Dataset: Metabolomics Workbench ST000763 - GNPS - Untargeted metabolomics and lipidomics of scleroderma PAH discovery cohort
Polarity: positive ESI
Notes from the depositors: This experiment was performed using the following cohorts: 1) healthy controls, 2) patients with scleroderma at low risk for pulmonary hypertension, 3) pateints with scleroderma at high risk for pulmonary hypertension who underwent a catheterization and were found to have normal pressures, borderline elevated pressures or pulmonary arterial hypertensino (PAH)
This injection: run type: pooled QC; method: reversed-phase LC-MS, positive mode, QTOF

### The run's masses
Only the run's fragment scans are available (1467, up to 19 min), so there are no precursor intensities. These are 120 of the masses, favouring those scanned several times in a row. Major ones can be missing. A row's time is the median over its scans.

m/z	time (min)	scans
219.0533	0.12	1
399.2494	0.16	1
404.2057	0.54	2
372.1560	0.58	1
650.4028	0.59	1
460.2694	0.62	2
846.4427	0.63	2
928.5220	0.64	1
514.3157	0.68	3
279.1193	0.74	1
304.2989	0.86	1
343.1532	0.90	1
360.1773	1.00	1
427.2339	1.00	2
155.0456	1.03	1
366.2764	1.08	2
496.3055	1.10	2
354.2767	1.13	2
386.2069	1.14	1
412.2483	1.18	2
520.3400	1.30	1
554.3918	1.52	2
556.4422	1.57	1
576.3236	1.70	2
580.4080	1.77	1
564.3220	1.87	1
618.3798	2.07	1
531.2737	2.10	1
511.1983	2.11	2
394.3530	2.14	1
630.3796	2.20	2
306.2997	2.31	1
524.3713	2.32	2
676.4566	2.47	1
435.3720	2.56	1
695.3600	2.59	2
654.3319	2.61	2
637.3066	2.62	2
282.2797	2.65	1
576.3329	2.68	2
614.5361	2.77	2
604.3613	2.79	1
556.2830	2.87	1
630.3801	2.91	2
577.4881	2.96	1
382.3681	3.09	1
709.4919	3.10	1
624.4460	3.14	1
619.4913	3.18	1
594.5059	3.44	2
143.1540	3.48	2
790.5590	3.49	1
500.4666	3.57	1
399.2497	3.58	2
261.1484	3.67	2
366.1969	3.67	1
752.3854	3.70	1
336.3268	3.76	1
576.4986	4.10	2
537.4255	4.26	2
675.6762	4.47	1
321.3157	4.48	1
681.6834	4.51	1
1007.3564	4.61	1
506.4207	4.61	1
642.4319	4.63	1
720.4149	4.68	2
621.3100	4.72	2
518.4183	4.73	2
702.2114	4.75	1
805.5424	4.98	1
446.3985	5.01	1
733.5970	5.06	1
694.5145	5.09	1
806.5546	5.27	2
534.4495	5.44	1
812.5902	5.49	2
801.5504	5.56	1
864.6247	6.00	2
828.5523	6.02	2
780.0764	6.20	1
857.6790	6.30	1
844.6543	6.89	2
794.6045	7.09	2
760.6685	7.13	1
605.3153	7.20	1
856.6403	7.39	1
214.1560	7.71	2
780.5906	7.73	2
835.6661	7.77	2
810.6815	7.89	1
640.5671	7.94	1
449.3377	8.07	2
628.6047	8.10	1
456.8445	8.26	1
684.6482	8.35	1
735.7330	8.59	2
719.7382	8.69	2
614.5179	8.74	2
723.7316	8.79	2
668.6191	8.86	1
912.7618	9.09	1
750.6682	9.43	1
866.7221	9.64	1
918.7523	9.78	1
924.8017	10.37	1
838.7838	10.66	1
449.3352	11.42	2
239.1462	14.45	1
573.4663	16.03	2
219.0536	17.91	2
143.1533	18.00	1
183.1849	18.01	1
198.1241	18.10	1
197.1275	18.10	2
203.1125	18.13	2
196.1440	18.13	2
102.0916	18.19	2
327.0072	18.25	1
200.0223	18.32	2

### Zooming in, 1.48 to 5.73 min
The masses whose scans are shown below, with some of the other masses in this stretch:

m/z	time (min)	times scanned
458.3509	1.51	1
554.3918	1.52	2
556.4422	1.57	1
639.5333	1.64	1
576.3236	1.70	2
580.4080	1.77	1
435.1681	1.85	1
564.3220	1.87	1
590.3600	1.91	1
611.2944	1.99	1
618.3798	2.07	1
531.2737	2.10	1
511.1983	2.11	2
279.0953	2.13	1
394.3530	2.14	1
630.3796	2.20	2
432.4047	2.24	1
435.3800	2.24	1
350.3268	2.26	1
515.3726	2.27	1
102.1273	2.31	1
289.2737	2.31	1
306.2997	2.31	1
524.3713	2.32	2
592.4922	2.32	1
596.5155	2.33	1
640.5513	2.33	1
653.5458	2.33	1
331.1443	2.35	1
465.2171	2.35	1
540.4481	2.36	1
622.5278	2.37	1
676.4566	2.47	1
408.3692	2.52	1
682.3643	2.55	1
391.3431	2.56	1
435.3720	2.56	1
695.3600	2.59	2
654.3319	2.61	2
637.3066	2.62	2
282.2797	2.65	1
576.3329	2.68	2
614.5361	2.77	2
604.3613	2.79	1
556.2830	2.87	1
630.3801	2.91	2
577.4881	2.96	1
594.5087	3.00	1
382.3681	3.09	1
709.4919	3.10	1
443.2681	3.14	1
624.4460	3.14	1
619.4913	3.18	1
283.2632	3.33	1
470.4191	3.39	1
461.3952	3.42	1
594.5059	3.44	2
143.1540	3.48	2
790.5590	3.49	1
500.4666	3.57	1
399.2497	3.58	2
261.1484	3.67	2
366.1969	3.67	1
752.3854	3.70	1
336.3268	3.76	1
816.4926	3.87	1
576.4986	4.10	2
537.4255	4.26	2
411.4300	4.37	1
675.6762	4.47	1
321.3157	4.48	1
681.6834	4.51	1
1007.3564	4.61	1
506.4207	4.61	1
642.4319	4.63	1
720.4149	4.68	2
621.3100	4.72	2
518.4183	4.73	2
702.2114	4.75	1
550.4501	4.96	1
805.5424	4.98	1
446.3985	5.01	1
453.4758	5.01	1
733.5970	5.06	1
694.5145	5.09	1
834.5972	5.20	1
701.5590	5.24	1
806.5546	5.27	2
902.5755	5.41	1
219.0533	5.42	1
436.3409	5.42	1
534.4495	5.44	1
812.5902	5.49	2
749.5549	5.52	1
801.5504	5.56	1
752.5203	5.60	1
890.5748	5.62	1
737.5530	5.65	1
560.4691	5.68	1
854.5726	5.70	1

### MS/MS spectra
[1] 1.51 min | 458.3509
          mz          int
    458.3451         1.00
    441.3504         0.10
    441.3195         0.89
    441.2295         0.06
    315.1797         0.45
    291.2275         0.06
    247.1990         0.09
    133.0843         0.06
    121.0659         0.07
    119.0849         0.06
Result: Low-mass fragments fit 121.0659 C8H9O+, 119.0849 C9H11+.

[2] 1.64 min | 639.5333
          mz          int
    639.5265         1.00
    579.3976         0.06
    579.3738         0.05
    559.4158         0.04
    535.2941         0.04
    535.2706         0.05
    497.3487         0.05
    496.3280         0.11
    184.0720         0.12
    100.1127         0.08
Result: Low-mass fragments fit 100.1127 C6H14N+.

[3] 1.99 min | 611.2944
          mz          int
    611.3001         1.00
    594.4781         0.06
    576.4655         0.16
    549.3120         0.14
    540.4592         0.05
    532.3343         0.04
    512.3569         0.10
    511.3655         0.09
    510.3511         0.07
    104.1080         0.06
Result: Low-mass fragments fit 104.1080 C5H14NO+. Often a marker: 104.1080 (choline); isomers are possible.

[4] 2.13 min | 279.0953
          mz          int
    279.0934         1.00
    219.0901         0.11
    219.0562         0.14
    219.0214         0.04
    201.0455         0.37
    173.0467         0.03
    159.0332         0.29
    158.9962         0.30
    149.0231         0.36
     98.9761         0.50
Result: The ion is C18H16OP+. Some main peaks are unassigned, so the spectrum may be mixed.

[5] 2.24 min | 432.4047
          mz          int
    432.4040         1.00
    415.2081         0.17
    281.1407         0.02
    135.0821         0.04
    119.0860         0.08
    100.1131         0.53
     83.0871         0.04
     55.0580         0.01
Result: Best ion formula, uncertain: C25H54NO4+.
Fragment ions: m/z 100.1131 C6H14N+; m/z 119.0860 C9H11+; m/z 432.4040 precursor

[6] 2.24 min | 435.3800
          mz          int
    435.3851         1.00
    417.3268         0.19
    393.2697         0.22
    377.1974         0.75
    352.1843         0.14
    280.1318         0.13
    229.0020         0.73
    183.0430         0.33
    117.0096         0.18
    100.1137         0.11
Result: No confident match or formula.

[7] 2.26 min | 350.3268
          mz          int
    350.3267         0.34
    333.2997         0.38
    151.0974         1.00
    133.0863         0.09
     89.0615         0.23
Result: Tentatively 2-[2-(2-tridecoxyethoxy)ethoxy]ethanol, CCCCCCCCCCCCCOCCOCCOCCO or a related isomer (C19H40O4, [M+NH4]+). Class: Organooxygen compounds.
Fragment ions: m/z 151.0974 C6H15O4+; m/z 333.2997 C19H41O4+; m/z 350.3267 precursor

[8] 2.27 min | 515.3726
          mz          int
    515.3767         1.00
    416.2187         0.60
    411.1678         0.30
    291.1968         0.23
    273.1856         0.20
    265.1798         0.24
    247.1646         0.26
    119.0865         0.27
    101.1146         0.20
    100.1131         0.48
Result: Best ion formula, uncertain: C30H52NaO5+. This scan alone may not settle the call.

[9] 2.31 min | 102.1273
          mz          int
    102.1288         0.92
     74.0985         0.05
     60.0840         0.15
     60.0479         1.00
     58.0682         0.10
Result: Best ion formula, uncertain: C6H16N+.

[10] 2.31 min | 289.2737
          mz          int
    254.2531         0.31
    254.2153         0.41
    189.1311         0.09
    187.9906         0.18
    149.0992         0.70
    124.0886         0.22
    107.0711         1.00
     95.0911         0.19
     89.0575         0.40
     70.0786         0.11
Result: Best ion formula, uncertain: C17H37O3+. This scan alone may not settle the call.

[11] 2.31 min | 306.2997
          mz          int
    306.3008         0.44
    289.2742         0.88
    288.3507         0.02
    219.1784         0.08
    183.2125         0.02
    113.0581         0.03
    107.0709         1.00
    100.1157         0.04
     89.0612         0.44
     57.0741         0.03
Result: Best ion formula, uncertain: C17H40NO3+. This ion alone may not settle the call.
Fragment ions: m/z 107.0709 C4H11O3+; m/z 289.2742 C17H37O3+; m/z 306.3008 precursor

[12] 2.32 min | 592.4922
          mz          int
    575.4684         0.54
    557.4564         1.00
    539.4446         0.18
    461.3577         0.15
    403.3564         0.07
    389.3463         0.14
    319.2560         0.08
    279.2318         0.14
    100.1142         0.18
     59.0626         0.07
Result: The ion is C36H66NO5+. This scan alone may not settle the call.
Fragment ions: m/z 279.2318 C18H31O2+; m/z 403.3564 C27H47O2+; m/z 539.4446 C36H59O3+; m/z 557.4564 C36H61O4+; m/z 575.4684 C36H63O5+

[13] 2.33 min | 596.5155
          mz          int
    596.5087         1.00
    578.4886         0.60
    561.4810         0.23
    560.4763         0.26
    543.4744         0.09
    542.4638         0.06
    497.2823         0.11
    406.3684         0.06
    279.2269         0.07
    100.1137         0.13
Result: Best ion formula, uncertain: C36H68NO5+. What was isolated is the M+2 isotope of that ion.

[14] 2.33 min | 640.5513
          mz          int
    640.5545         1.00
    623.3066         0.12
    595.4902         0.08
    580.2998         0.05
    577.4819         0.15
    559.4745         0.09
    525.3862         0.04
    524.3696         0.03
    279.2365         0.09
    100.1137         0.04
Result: Best ion formula, uncertain: C38H74NO6+.

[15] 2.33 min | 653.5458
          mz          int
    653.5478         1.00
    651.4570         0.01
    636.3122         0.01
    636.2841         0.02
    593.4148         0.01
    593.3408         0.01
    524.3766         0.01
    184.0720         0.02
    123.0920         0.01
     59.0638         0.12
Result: The ion is C38H73N2O6+. This ion alone may not settle the call.

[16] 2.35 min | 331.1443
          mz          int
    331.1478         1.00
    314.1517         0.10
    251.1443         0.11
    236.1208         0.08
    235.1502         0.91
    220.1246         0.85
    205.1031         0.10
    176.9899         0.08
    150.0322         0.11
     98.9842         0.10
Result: Tentative formulas, best first: C18H20FN2O3+ 0.14.

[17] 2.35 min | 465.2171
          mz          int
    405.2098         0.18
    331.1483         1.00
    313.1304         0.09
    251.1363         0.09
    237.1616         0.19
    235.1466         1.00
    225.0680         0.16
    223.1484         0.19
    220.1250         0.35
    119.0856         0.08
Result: Low-mass fragments fit 119.0856 C9H11+.

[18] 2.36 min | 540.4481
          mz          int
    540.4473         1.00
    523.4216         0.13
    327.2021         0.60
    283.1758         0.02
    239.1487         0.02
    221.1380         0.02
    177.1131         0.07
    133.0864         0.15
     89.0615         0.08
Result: C28H62NO8+; most likely C28H58O8 as [M+NH4]+. No structure assigned.
Fragment ions: m/z 327.2021 C14H31O8+; m/z 523.4216 C28H59O8+; m/z 540.4473 precursor
Chance of each structure for C28H58O8 [M+NH4]+: CCCCCCCCCCCCCCOCCOCCOCCOCCOCCOCCOCCO: 26%; CCCCCCCCCCCCC(C)OCCOCCOCCOCCOCCOCCOCCO (in silico): 6%; something else: 68%

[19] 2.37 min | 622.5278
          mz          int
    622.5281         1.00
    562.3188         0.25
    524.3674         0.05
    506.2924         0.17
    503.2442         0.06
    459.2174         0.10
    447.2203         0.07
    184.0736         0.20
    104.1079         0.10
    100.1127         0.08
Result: Low-mass fragments fit 104.1079 C5H14NO+, 100.1127 C6H14N+. Often a marker: 104.1079 (choline); isomers are possible.

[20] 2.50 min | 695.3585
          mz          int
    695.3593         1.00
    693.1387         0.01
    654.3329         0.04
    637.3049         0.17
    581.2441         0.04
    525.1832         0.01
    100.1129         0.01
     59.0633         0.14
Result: Best ion formula, uncertain: C35H57N2O8P2+. This ion alone may not settle the call.
Fragment ions: m/z 100.1129 C6H14N+; m/z 525.1832 C25H35O8P2+; m/z 581.2441 C29H43O8P2+; m/z 637.3049 C33H51O8P2+; m/z 654.3329 C33H54NO8P2+; m/z 695.3593 precursor

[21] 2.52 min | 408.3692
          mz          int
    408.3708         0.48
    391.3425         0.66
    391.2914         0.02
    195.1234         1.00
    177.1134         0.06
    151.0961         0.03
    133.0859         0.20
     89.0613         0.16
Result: Tentatively 2-[2-[2-(2-tetradecoxyethoxy)ethoxy]ethoxy]ethanol, CCCCCCCCCCCCCCOCCOCCOCCOCCO or a related isomer (C22H46O5, [M+NH4]+). Class: Organooxygen compounds.
Fragment ions: m/z 195.1234 C8H19O5+; m/z 391.3425 C22H47O5+; m/z 408.3708 precursor

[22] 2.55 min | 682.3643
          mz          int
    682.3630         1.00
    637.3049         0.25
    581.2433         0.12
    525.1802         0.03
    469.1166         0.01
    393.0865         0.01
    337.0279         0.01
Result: Neutral losses: C2H7N to 637.3049. Tentative formulas, best first: C31H56NO15+ 0.58. If C31H56NO15+: fragment formulas: 637.3049 C29H49O15+, 581.2433 C25H41O15+, 525.1802 C21H33O15+.

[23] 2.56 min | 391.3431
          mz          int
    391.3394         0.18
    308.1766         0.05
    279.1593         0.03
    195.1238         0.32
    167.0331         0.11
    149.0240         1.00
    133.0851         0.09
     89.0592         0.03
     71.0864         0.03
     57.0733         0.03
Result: Elutes with scan 21, and together they fit one molecule, C22H46O5, as [M+NH4]+ there and [M+H]+ here. So this ion is probably C22H47O5+.

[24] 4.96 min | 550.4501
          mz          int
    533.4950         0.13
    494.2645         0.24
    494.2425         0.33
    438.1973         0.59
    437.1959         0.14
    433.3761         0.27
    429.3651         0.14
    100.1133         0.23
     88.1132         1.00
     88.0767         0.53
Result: Low-mass fragments fit 88.1132 C5H14N+, 88.0767 C4H10NO+.

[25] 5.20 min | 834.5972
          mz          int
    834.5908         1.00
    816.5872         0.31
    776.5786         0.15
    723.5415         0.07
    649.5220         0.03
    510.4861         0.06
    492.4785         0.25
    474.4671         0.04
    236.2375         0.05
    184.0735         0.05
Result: C44H84NO13+; most likely C44H83NO13 as [M+H]+. No structure assigned. Class: Sphingolipids.
Fragment ions: m/z 236.2375 C16H30N+; m/z 474.4671 C32H60NO+; m/z 492.4785 C32H62NO2+; m/z 510.4861 C32H64NO3+; m/z 723.5415 C42H75O9+; m/z 816.5872 C44H82NO12+; m/z 834.5908 precursor

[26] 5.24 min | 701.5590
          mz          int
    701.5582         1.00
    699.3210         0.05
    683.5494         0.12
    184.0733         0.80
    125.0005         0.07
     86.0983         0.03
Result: sphingomyelin; SM 34:2;O2; C39H77N2O6P; [M+H]+.
Fragment ions: m/z 125.0005 C2H6O4P+; m/z 184.0733 C5H15NO4P+; m/z 683.5494 C39H76N2O5P+; m/z 701.5582 precursor

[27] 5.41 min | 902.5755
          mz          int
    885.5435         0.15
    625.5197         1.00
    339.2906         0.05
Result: Fragments are those of a phosphatidylinositol. Mass fits PI 38:5, C47H81O13P, as [M+NH4]+.
Fragment ions: m/z 339.2906 C21H39O3+

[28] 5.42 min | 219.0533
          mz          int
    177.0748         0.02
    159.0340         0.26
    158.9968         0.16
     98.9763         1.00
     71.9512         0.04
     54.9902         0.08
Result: Likely metal adduct ion.

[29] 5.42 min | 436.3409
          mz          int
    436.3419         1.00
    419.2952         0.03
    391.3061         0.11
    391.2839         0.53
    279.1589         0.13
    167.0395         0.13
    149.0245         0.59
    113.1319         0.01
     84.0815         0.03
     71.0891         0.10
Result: C26H46NO4+; most likely C26H42O4 as [M+NH4]+. No structure assigned.
Fragment ions: m/z 149.0245 C8H5O3+; m/z 279.1589 C16H23O4+; m/z 391.2839 C24H39O4+; m/z 436.3419 precursor

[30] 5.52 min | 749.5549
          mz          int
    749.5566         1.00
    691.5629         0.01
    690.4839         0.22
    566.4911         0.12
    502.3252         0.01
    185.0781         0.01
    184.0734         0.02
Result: C41H79N2NaO6P+; most likely C41H79N2O6P as [M+Na]+. No structure assigned. Class: Sphingolipids.
Fragment ions: m/z 690.4839 C38H70NNaO6P+; m/z 749.5566 precursor

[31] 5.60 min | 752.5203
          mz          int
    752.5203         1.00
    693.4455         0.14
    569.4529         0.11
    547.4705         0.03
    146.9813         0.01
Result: C40H76NNaO8P+; most likely C40H76NO8P as [M+Na]+. No structure assigned. Class: Glycerophospholipids.
Fragment ions: m/z 146.9813 C2H5NaO4P+; m/z 693.4455 C37H67NaO8P+; m/z 752.5203 precursor

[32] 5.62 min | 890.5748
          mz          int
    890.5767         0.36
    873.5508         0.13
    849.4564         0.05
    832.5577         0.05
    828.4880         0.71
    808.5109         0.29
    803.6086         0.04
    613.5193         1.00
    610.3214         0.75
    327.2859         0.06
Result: Level 3: PI 37:4 | C46H81O13P | [M+NH4]+. Sum composition; the individual chains are not resolved.
Fragment ions: m/z 613.5193 C40H69O4+; m/z 873.5508 C46H82O13P+; m/z 890.5767 precursor

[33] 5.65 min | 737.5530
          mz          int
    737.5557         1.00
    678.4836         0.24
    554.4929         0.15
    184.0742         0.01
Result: C40H79N2NaO6P+; most likely C40H79N2O6P as [M+Na]+. No structure assigned.
Fragment ions: m/z 678.4836 C37H70NNaO6P+; m/z 737.5557 precursor

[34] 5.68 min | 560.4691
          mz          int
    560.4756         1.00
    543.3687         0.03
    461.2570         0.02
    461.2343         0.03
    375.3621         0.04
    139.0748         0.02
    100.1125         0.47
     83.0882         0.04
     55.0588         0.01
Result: Low-mass fragments fit 100.1125 C6H14N+. Tentative formulas, best first: C35H62NO4+ 0.44.

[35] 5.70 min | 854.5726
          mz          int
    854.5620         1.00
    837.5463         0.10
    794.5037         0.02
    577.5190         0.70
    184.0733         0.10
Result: Fragments are those of a phosphatidylinositol. Mass fits PI 34:1, C43H81O13P, as [M+NH4]+. Only the total of carbons and double bonds is known.
Fragment ions: m/z 577.5190 C37H69O4+; m/z 837.5463 C43H82O13P+

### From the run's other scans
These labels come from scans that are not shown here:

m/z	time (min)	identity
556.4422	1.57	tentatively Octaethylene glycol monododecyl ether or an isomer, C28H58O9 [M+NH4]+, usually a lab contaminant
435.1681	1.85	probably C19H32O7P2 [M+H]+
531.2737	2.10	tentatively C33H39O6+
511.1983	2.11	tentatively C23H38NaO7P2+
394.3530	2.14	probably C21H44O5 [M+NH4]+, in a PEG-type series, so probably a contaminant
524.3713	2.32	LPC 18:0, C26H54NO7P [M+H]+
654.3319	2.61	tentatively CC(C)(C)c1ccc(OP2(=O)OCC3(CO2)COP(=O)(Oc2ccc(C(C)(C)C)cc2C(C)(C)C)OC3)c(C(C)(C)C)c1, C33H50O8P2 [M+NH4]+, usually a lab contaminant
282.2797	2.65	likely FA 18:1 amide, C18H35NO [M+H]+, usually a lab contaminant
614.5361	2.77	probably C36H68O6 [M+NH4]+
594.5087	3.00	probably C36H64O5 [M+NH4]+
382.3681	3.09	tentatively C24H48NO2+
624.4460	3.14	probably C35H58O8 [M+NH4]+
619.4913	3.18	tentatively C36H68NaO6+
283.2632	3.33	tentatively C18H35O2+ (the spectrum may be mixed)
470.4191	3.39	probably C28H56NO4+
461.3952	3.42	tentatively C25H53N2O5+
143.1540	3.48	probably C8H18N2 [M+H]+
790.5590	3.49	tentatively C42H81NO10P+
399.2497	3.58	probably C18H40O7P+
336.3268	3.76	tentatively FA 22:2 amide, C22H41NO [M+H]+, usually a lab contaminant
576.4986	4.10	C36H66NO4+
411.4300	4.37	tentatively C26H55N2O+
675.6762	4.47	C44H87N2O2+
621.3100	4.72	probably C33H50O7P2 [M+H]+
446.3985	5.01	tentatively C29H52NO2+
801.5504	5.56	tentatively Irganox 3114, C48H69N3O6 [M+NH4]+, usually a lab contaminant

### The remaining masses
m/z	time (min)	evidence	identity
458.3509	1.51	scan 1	not assigned
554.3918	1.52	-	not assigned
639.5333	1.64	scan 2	not assigned
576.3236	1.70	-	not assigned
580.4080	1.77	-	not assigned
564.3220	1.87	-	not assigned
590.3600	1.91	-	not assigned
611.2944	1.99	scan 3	not assigned
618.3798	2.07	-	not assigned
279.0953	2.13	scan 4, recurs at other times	probably C18H16OP+ (the spectrum may be mixed) (perhaps background, or a peak's tail)
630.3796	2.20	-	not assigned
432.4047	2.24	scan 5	tentatively C25H54NO4+
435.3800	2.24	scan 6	not assigned
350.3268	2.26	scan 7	tentatively 2-[2-(2-tridecoxyethoxy)ethoxy]ethanol or an isomer, C19H40O4 [M+NH4]+, usually a lab contaminant
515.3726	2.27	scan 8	tentatively C30H52NaO5+
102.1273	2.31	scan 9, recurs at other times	tentatively C6H16N+ (perhaps background, or a peak's tail)
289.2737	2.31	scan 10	tentatively C17H37O3+
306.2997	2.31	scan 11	tentatively C17H40NO3+, in a PEG-type series, so probably a contaminant
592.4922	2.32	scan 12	probably C36H66NO5+
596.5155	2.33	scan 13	perhaps an isotope peak of C36H68NO5+
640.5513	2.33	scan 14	tentatively C38H74NO6+
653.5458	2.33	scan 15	probably C38H73N2O6+
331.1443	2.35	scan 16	not assigned
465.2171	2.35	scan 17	not assigned
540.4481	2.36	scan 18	probably C28H58O8 [M+NH4]+, in a PEG-type series, so probably a contaminant
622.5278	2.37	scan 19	not assigned
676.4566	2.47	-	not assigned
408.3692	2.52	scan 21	tentatively 2-[2-[2-(2-tetradecoxyethoxy)ethoxy]ethoxy]ethanol or an isomer, C22H46O5 [M+NH4]+, usually a lab contaminant
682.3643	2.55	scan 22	not assigned
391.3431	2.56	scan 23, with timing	probably [M+H]+ of the molecule that gives 408.3692 (C22H46O5), usually a lab contaminant
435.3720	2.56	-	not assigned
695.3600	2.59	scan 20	tentatively C35H57N2O8P2+
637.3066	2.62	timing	probably [M+H]+ of the molecule that gives 654.3319 (C33H50O8P2), usually a lab contaminant
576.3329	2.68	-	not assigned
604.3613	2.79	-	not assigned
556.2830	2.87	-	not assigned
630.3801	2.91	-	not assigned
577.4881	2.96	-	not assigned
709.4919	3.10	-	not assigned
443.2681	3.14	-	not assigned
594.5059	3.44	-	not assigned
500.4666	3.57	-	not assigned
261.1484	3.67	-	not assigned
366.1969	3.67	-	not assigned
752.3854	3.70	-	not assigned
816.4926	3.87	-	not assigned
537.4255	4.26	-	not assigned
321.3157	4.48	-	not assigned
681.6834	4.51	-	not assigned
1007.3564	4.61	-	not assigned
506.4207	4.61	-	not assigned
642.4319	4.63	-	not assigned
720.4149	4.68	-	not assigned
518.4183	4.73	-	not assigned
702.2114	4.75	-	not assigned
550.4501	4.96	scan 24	not assigned
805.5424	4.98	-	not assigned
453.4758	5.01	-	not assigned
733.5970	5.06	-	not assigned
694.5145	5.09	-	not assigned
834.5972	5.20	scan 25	probably C44H83NO13 [M+H]+
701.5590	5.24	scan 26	SM 34:2;O2, C39H77N2O6P [M+H]+
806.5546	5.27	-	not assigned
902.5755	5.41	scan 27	PI 38:5, C47H81O13P [M+NH4]+
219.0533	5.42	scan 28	probably a metal adduct ion
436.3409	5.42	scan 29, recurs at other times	probably C26H42O4 [M+NH4]+ (perhaps background, or a peak's tail)
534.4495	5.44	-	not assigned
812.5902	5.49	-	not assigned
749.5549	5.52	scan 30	probably C41H79N2O6P [M+Na]+
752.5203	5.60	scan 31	probably C40H76NO8P [M+Na]+
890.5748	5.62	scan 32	PI 37:4, C46H81O13P [M+NH4]+
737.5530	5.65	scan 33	probably C40H79N2O6P [M+Na]+
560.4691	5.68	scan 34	not assigned
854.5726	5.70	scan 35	PI 34:1, C43H81O13P [M+NH4]+

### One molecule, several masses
- At 2.52 min, 2 masses probably come from one molecule, tentatively 2-[2-[2-(2-tetradecoxyethoxy)ethoxy]ethoxy]ethanol or an isomer (C22H46O5), usually a lab contaminant: 408.3692 [M+NH4]+ and 391.3431 [M+H]+.
- At 2.61 min, 2 masses probably come from one molecule, tentatively CC(C)(C)c1ccc(OP2(=O)OCC3(CO2)COP(=O)(Oc2ccc(C(C)(C)C)cc2C(C)(C)C)OC3)c(C(C)(C)C)c1 (C33H50O8P2), usually a lab contaminant: 654.3319 [M+NH4]+ and 637.3066 [M+H]+.